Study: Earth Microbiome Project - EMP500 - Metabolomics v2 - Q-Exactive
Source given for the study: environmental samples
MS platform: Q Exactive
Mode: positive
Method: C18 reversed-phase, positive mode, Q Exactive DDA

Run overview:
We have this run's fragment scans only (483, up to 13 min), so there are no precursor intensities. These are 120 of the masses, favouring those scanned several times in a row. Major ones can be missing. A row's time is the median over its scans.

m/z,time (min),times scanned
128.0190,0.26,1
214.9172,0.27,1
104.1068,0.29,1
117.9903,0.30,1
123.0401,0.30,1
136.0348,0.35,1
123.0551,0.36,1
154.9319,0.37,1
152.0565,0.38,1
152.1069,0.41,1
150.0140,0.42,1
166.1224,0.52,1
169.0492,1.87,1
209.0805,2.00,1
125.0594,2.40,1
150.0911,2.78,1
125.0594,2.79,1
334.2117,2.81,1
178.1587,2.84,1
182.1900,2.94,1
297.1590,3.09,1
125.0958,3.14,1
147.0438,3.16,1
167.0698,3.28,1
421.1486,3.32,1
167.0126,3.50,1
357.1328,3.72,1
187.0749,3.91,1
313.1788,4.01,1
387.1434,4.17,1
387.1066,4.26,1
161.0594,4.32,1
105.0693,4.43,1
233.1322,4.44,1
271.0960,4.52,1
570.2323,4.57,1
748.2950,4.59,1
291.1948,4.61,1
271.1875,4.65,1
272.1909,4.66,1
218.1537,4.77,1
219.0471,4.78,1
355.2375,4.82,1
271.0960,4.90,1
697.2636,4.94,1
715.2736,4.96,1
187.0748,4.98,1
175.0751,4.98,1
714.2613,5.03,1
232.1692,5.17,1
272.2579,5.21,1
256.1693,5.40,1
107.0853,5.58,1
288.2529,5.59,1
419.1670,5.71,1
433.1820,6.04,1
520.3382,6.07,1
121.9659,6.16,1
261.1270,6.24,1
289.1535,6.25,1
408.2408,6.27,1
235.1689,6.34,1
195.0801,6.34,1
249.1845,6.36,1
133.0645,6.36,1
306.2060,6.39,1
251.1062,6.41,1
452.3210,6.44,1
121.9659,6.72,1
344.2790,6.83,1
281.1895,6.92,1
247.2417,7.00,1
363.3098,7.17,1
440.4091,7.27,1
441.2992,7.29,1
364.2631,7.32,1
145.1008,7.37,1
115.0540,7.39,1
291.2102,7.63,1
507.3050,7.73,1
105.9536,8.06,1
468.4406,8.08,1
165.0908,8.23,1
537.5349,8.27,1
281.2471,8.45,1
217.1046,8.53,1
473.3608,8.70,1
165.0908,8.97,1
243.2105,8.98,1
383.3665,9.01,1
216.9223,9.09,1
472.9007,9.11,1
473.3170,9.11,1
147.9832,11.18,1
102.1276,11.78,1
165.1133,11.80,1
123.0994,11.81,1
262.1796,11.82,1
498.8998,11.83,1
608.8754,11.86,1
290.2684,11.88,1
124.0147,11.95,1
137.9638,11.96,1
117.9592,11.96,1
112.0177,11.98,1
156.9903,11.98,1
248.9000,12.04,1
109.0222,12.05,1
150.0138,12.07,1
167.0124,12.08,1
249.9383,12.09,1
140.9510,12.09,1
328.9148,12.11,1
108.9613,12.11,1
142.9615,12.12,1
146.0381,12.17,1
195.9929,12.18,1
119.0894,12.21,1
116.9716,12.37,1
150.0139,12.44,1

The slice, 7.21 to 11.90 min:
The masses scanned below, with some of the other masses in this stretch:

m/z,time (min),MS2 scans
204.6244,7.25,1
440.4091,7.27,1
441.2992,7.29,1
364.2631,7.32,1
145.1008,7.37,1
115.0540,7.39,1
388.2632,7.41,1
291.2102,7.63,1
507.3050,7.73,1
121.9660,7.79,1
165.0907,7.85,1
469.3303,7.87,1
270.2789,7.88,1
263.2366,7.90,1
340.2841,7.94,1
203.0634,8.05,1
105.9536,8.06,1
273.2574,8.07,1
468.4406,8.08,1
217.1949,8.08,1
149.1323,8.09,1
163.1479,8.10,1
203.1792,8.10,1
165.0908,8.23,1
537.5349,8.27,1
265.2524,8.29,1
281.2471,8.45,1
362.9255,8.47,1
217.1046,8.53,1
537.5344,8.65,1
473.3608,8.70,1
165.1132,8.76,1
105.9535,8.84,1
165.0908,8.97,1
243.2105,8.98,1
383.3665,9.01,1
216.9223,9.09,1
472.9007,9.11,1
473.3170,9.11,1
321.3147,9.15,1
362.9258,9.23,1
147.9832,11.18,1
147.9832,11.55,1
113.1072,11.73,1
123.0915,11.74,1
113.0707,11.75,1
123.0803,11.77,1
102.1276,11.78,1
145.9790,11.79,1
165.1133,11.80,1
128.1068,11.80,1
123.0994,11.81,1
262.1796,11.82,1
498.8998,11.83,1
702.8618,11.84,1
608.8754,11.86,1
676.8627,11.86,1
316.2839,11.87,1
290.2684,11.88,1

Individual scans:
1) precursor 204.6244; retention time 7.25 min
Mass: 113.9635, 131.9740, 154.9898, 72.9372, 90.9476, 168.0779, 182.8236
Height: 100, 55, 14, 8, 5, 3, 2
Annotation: Reads as inorganic or metal-containing ion.

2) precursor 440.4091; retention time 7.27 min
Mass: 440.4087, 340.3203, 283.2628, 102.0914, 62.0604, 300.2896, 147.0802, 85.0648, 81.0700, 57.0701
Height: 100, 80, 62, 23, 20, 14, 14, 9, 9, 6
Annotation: Likely formula C27H53NO3 ([M+H]+, ion C27H54NO3+).
Ranked candidates for C27H53NO3 [M+H]+:
  CCCCCCCCCCCCCCCC(=O)OCCN1C(C)(C)CC(O)CC1(C)C (in silico) 0.20
  not listed 0.80
Fragment ions:
  m/z 440.4087 C27H54NO3+ precursor
  m/z 340.3203 C21H42NO2+ loss of C6H12O
  m/z 300.2896 C18H38NO2+ loss of C9H16O
  m/z 283.2628 C18H35O2+ loss of C9H19NO
  m/z 147.0802 C10H11O+
  m/z 102.0914 C5H12NO+
  m/z 85.0648 C5H9O+
  m/z 81.0700 C6H9+
  m/z 62.0604 C2H8NO+
  m/z 57.0701 C4H9+

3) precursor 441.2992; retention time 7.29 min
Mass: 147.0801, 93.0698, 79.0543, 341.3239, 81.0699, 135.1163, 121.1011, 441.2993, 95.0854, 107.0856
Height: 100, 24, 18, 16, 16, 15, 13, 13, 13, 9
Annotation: Ion formula probably C28H41O4+.
Fragment ions:
  m/z 441.2993 C28H41O4+ precursor
  m/z 147.0801 C10H11O+
  m/z 135.1163 C10H15+
  m/z 121.1011 C9H13+
  m/z 107.0856 C8H11+
  m/z 95.0854 C7H11+
  m/z 93.0698 C7H9+
  m/z 81.0699 C6H9+
  m/z 79.0543 C6H7+

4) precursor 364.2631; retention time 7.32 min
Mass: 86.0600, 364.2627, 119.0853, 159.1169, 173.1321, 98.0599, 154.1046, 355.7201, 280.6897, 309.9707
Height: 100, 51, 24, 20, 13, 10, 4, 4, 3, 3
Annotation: Composition C25H34NO+; not identified further.
Fragment ions:
  m/z 364.2627 C25H34NO+ precursor
  m/z 173.1321 C13H17+ loss of C12H17NO
  m/z 159.1169 C12H15+
  m/z 119.0853 C9H11+
  m/z 98.0599 C5H8NO+
  m/z 86.0600 C4H8NO+

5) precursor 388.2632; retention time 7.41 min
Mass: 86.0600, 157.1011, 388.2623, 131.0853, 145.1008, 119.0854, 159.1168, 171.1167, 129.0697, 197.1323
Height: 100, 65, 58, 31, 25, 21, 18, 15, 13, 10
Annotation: Composition C27H34NO+; not identified further.
Fragment ions:
  m/z 388.2623 C27H34NO+ precursor
  m/z 197.1323 C15H17+ loss of C12H17NO
  m/z 171.1167 C13H15+
  m/z 159.1168 C12H15+
  m/z 157.1011 C12H13+
  m/z 145.1008 C11H13+
  m/z 131.0853 C10H11+
  m/z 129.0697 C10H9+
  m/z 119.0854 C9H11+
  m/z 86.0600 C4H8NO+

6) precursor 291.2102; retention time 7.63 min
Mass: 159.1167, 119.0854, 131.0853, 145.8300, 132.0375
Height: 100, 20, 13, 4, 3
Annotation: Composition C22H27+; not identified further.
Fragment ions:
  m/z 159.1167 C12H15+ loss of C10H12
  m/z 131.0853 C10H11+ loss of C12H16
  m/z 119.0854 C9H11+ loss of C13H16

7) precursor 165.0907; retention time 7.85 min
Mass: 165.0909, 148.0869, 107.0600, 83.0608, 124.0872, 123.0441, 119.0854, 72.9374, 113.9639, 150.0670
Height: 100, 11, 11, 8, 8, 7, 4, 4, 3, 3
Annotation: Likely formula C10H12O2 ([M+H]+, ion C10H13O2+).

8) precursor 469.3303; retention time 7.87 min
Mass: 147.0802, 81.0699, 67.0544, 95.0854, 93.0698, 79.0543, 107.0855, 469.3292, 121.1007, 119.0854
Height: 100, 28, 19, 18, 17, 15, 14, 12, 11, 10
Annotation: Composition C30H45O4+; not identified further.
Fragment ions:
  m/z 469.3292 C30H45O4+ precursor
  m/z 147.0802 C10H11O+
  m/z 121.1007 C9H13+
  m/z 119.0854 C9H11+
  m/z 107.0855 C8H11+
  m/z 95.0854 C7H11+
  m/z 93.0698 C7H9+
  m/z 81.0699 C6H9+
  m/z 79.0543 C6H7+
  m/z 67.0544 C5H7+

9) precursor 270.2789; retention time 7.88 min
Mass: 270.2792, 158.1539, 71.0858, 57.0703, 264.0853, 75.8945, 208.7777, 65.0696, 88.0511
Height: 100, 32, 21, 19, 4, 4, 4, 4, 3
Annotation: Likely formula C17H35NO ([M+H]+, ion C17H36NO+).
Ranked candidates for C17H35NO [M+H]+:
  N,N-bis(2-ethylhexyl)formamide, CCCCC(CC)CN(C=O)CC(CC)CCCC 0.28
  N,N-dioctylformamide, CCCCCCCCN(C=O)CCCCCCCC 0.06
  N-octylnonanamide, CCCCCCCCNC(=O)CCCCCCCC 0.04
  not listed 0.62
Fragment ions:
  m/z 270.2792 C17H36NO+ precursor
  m/z 158.1539 C9H20NO+ loss of C8H16
  m/z 71.0858 C5H11+ loss of C12H25NO
  m/z 57.0703 C4H9+

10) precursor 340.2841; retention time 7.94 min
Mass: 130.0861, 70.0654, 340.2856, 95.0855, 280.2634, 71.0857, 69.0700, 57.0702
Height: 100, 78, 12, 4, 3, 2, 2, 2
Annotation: Composition C20H38NO3+; not identified further.
Fragment ions:
  m/z 340.2856 C20H38NO3+ precursor
  m/z 130.0861 C6H12NO2+
  m/z 70.0654 C4H8N+

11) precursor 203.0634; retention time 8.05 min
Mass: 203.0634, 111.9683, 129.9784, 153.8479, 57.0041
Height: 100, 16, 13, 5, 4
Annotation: Ion formula probably C11H11N2S+.

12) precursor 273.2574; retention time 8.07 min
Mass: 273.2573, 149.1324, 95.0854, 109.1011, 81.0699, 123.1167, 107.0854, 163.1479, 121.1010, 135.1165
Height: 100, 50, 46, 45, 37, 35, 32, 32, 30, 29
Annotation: Composition C20H33+; not identified further.
Fragment ions:
  m/z 273.2573 C20H33+ precursor
  m/z 163.1479 C12H19+ loss of C8H14
  m/z 149.1324 C11H17+ loss of C9H16
  m/z 135.1165 C10H15+ loss of C10H18
  m/z 123.1167 C9H15+ loss of C11H18
  m/z 121.1010 C9H13+ loss of C11H20
  m/z 109.1011 C8H13+ loss of C12H20
  m/z 107.0854 C8H11+ loss of C12H22
  m/z 95.0854 C7H11+ loss of C13H22
  m/z 81.0699 C6H9+ loss of C14H24

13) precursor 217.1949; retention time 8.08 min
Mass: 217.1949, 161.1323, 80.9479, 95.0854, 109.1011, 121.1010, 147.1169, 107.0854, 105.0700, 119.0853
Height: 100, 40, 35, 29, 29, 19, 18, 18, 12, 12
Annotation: Composition C16H25+; not identified further.
Fragment ions:
  m/z 217.1949 C16H25+ precursor
  m/z 161.1323 C12H17+ loss of C4H8
  m/z 147.1169 C11H15+ loss of C5H10
  m/z 121.1010 C9H13+ loss of C7H12
  m/z 119.0853 C9H11+ loss of C7H14
  m/z 109.1011 C8H13+ loss of C8H12
  m/z 107.0854 C8H11+ loss of C8H14
  m/z 105.0700 C8H9+ loss of C8H16
  m/z 95.0854 C7H11+ loss of C9H14

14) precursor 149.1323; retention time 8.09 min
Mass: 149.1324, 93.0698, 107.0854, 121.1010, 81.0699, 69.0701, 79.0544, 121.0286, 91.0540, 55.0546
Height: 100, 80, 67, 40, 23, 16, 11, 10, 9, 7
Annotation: Composition C11H17+; not identified further.
Fragment ions:
  m/z 149.1324 C11H17+ precursor
  m/z 121.1010 C9H13+ loss of C2H4
  m/z 107.0854 C8H11+ loss of C3H6
  m/z 93.0698 C7H9+ loss of C4H8
  m/z 91.0540 C7H7+ loss of C4H10
  m/z 81.0699 C6H9+ loss of C5H8
  m/z 79.0544 C6H7+ loss of C5H10
  m/z 69.0701 C5H9+ loss of C6H8
  m/z 55.0546 C4H7+ loss of C7H10

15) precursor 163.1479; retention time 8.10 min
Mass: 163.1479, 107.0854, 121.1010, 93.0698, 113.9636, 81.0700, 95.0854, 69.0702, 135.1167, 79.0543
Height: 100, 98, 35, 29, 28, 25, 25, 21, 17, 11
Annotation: Composition C12H19+; not identified further.
Fragment ions:
  m/z 163.1479 C12H19+ precursor
  m/z 135.1167 C10H15+ loss of C2H4
  m/z 121.1010 C9H13+ loss of C3H6
  m/z 107.0854 C8H11+ loss of C4H8
  m/z 95.0854 C7H11+ loss of C5H8
  m/z 93.0698 C7H9+ loss of C5H10
  m/z 81.0700 C6H9+ loss of C6H10
  m/z 79.0543 C6H7+ loss of C6H12
  m/z 69.0702 C5H9+ loss of C7H10

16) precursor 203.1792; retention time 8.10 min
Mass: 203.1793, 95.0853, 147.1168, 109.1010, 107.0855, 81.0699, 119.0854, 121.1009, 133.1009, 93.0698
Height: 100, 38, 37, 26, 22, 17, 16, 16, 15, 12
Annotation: Composition C15H23+; not identified further.
Fragment ions:
  m/z 203.1793 C15H23+ precursor
  m/z 147.1168 C11H15+ loss of C4H8
  m/z 133.1009 C10H13+ loss of C5H10
  m/z 121.1009 C9H13+ loss of C6H10
  m/z 119.0854 C9H11+ loss of C6H12
  m/z 109.1010 C8H13+ loss of C7H10
  m/z 107.0855 C8H11+ loss of C7H12
  m/z 95.0853 C7H11+ loss of C8H12
  m/z 93.0698 C7H9+ loss of C8H14
  m/z 81.0699 C6H9+ loss of C9H14

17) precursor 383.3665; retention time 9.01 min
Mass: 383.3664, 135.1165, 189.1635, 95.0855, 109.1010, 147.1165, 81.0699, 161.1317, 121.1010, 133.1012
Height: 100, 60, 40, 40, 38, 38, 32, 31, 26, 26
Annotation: Composition C28H47+; not identified further.
Ranked candidates:
  Campesterol, CC(C)C(C)CCC(C)C1CCC2C3CC=C4CC(O)CCC4(C)C3CCC12C as [M+H-H2O]+ 0.26
  6alpha-hydroxycampestanol, CC(C)C(C)CCC(C)C1CCC2C3CC(O)C4CC(O)CCC4(C)C3CCC12C as [M+H-2H2O]+ 0.04
  not listed 0.70
Fragment ions:
  m/z 383.3664 C28H47+ precursor
  m/z 189.1635 C14H21+ loss of C14H26
  m/z 161.1317 C12H17+
  m/z 147.1165 C11H15+
  m/z 135.1165 C10H15+
  m/z 133.1012 C10H13+
  m/z 121.1010 C9H13+
  m/z 109.1010 C8H13+
  m/z 95.0855 C7H11+
  m/z 81.0699 C6H9+

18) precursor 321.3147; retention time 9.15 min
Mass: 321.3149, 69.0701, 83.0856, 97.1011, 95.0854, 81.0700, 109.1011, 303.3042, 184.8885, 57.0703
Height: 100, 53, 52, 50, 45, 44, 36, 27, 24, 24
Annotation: Composition C22H41O+; not identified further. Class: Fatty Acyls.
Fragment ions:
  m/z 321.3149 C22H41O+ precursor
  m/z 303.3042 C22H39+ loss of H2O
  m/z 109.1011 C8H13+
  m/z 97.1011 C7H13+
  m/z 95.0854 C7H11+
  m/z 83.0856 C6H11+
  m/z 81.0700 C6H9+
  m/z 69.0701 C5H9+
  m/z 57.0703 C4H9+

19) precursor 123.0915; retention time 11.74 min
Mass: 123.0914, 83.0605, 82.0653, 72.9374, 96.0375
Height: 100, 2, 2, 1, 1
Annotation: Composition C7H11N2+; not identified further.
Fragment ions:
  m/z 123.0914 C7H11N2+ precursor
  m/z 83.0605 C4H7N2+ loss of C3H4
  m/z 82.0653 C5H8N+ loss of C2H3N

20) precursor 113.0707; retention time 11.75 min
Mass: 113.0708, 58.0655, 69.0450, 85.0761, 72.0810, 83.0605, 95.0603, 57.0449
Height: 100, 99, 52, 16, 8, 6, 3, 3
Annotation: Composition C5H9N2O+; not identified further.
Fragment ions:
  m/z 113.0708 C5H9N2O+ precursor
  m/z 85.0761 C4H9N2+ loss of CO
  m/z 83.0605 C4H7N2+ loss of CH2O
  m/z 69.0450 C3H5N2+ loss of C2H4O
  m/z 58.0655 C3H8N+ loss of C2HNO

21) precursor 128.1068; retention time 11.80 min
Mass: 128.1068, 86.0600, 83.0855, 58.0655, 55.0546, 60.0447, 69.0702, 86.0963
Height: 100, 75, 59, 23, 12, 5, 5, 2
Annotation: Likely formula C7H13NO ([M+H]+, ion C7H14NO+).
Fragment ions:
  m/z 128.1068 C7H14NO+ precursor
  m/z 86.0600 C4H8NO+ loss of C3H6
  m/z 83.0855 C6H11+ loss of CH3NO
  m/z 69.0702 C5H9+ loss of C2H5NO
  m/z 60.0447 C2H6NO+ loss of C5H8
  m/z 58.0655 C3H8N+ loss of C4H6O
  m/z 55.0546 C4H7+ loss of C3H7NO

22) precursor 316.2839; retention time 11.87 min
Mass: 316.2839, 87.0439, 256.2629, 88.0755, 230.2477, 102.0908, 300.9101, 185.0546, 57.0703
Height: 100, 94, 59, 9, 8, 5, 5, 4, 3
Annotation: Likely formula C18H37NO3 ([M+H]+, ion C18H38NO3+).
Ranked candidates for C18H37NO3 [M+H]+:
  2-[dodecyl(2-hydroxyethyl)amino]ethyl acetate, CCCCCCCCCCCCN(CCO)CCOC(C)=O 0.57
  not listed 0.43
Fragment ions:
  m/z 316.2839 C18H38NO3+ precursor
  m/z 256.2629 C16H34NO+ loss of C2H4O2
  m/z 230.2477 C14H32NO+ loss of C4H6O2
  m/z 102.0908 C5H12NO+
  m/z 88.0755 C4H10NO+
  m/z 87.0439 C4H7O2+

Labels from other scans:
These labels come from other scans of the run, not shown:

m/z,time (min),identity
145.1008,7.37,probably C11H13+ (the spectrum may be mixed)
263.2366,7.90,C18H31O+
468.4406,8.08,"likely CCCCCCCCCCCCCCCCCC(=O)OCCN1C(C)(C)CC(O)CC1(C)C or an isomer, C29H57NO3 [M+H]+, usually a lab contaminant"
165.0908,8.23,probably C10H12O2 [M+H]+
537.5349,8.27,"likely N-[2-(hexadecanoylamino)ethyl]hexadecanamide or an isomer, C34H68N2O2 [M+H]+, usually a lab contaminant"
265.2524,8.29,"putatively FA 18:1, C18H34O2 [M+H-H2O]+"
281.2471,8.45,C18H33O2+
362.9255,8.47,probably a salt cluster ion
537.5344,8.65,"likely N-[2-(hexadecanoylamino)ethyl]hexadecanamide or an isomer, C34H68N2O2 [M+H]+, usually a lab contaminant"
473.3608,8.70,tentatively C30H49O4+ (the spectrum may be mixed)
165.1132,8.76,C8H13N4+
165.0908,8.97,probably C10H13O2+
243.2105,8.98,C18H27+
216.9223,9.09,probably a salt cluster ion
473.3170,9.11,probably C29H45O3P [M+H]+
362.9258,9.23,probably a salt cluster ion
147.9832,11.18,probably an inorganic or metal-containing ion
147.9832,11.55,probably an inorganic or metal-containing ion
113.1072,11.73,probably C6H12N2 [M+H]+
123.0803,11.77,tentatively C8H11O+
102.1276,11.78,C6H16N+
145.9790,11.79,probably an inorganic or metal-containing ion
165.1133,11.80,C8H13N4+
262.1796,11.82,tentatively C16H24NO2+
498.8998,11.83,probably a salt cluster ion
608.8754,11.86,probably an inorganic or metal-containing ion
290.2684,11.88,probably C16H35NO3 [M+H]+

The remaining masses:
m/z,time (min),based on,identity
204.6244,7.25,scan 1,probably an inorganic or metal-containing ion
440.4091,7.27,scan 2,probably C27H53NO3 [M+H]+
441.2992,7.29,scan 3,tentatively C28H41O4+
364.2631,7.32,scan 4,C25H34NO+
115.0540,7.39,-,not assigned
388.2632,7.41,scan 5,C27H34NO+
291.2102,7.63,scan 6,C22H27+
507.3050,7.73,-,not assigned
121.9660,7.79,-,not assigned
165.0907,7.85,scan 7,probably C10H12O2 [M+H]+
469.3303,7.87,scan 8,C30H45O4+
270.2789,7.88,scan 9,probably C17H35NO [M+H]+
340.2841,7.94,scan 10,C20H38NO3+
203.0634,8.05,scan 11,tentatively C11H11N2S+
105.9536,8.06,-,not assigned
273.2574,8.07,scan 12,C20H33+
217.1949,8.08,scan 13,C16H25+
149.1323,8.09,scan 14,C11H17+
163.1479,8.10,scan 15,C12H19+
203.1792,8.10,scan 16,C15H23+
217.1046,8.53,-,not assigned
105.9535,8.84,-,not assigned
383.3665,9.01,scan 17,C28H47+
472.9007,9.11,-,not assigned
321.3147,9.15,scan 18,C22H41O+
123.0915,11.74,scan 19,C7H11N2+
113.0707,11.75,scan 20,C5H9N2O+
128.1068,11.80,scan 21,probably C7H13NO [M+H]+
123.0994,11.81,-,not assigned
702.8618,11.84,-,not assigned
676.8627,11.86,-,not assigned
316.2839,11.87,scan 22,probably C18H37NO3 [M+H]+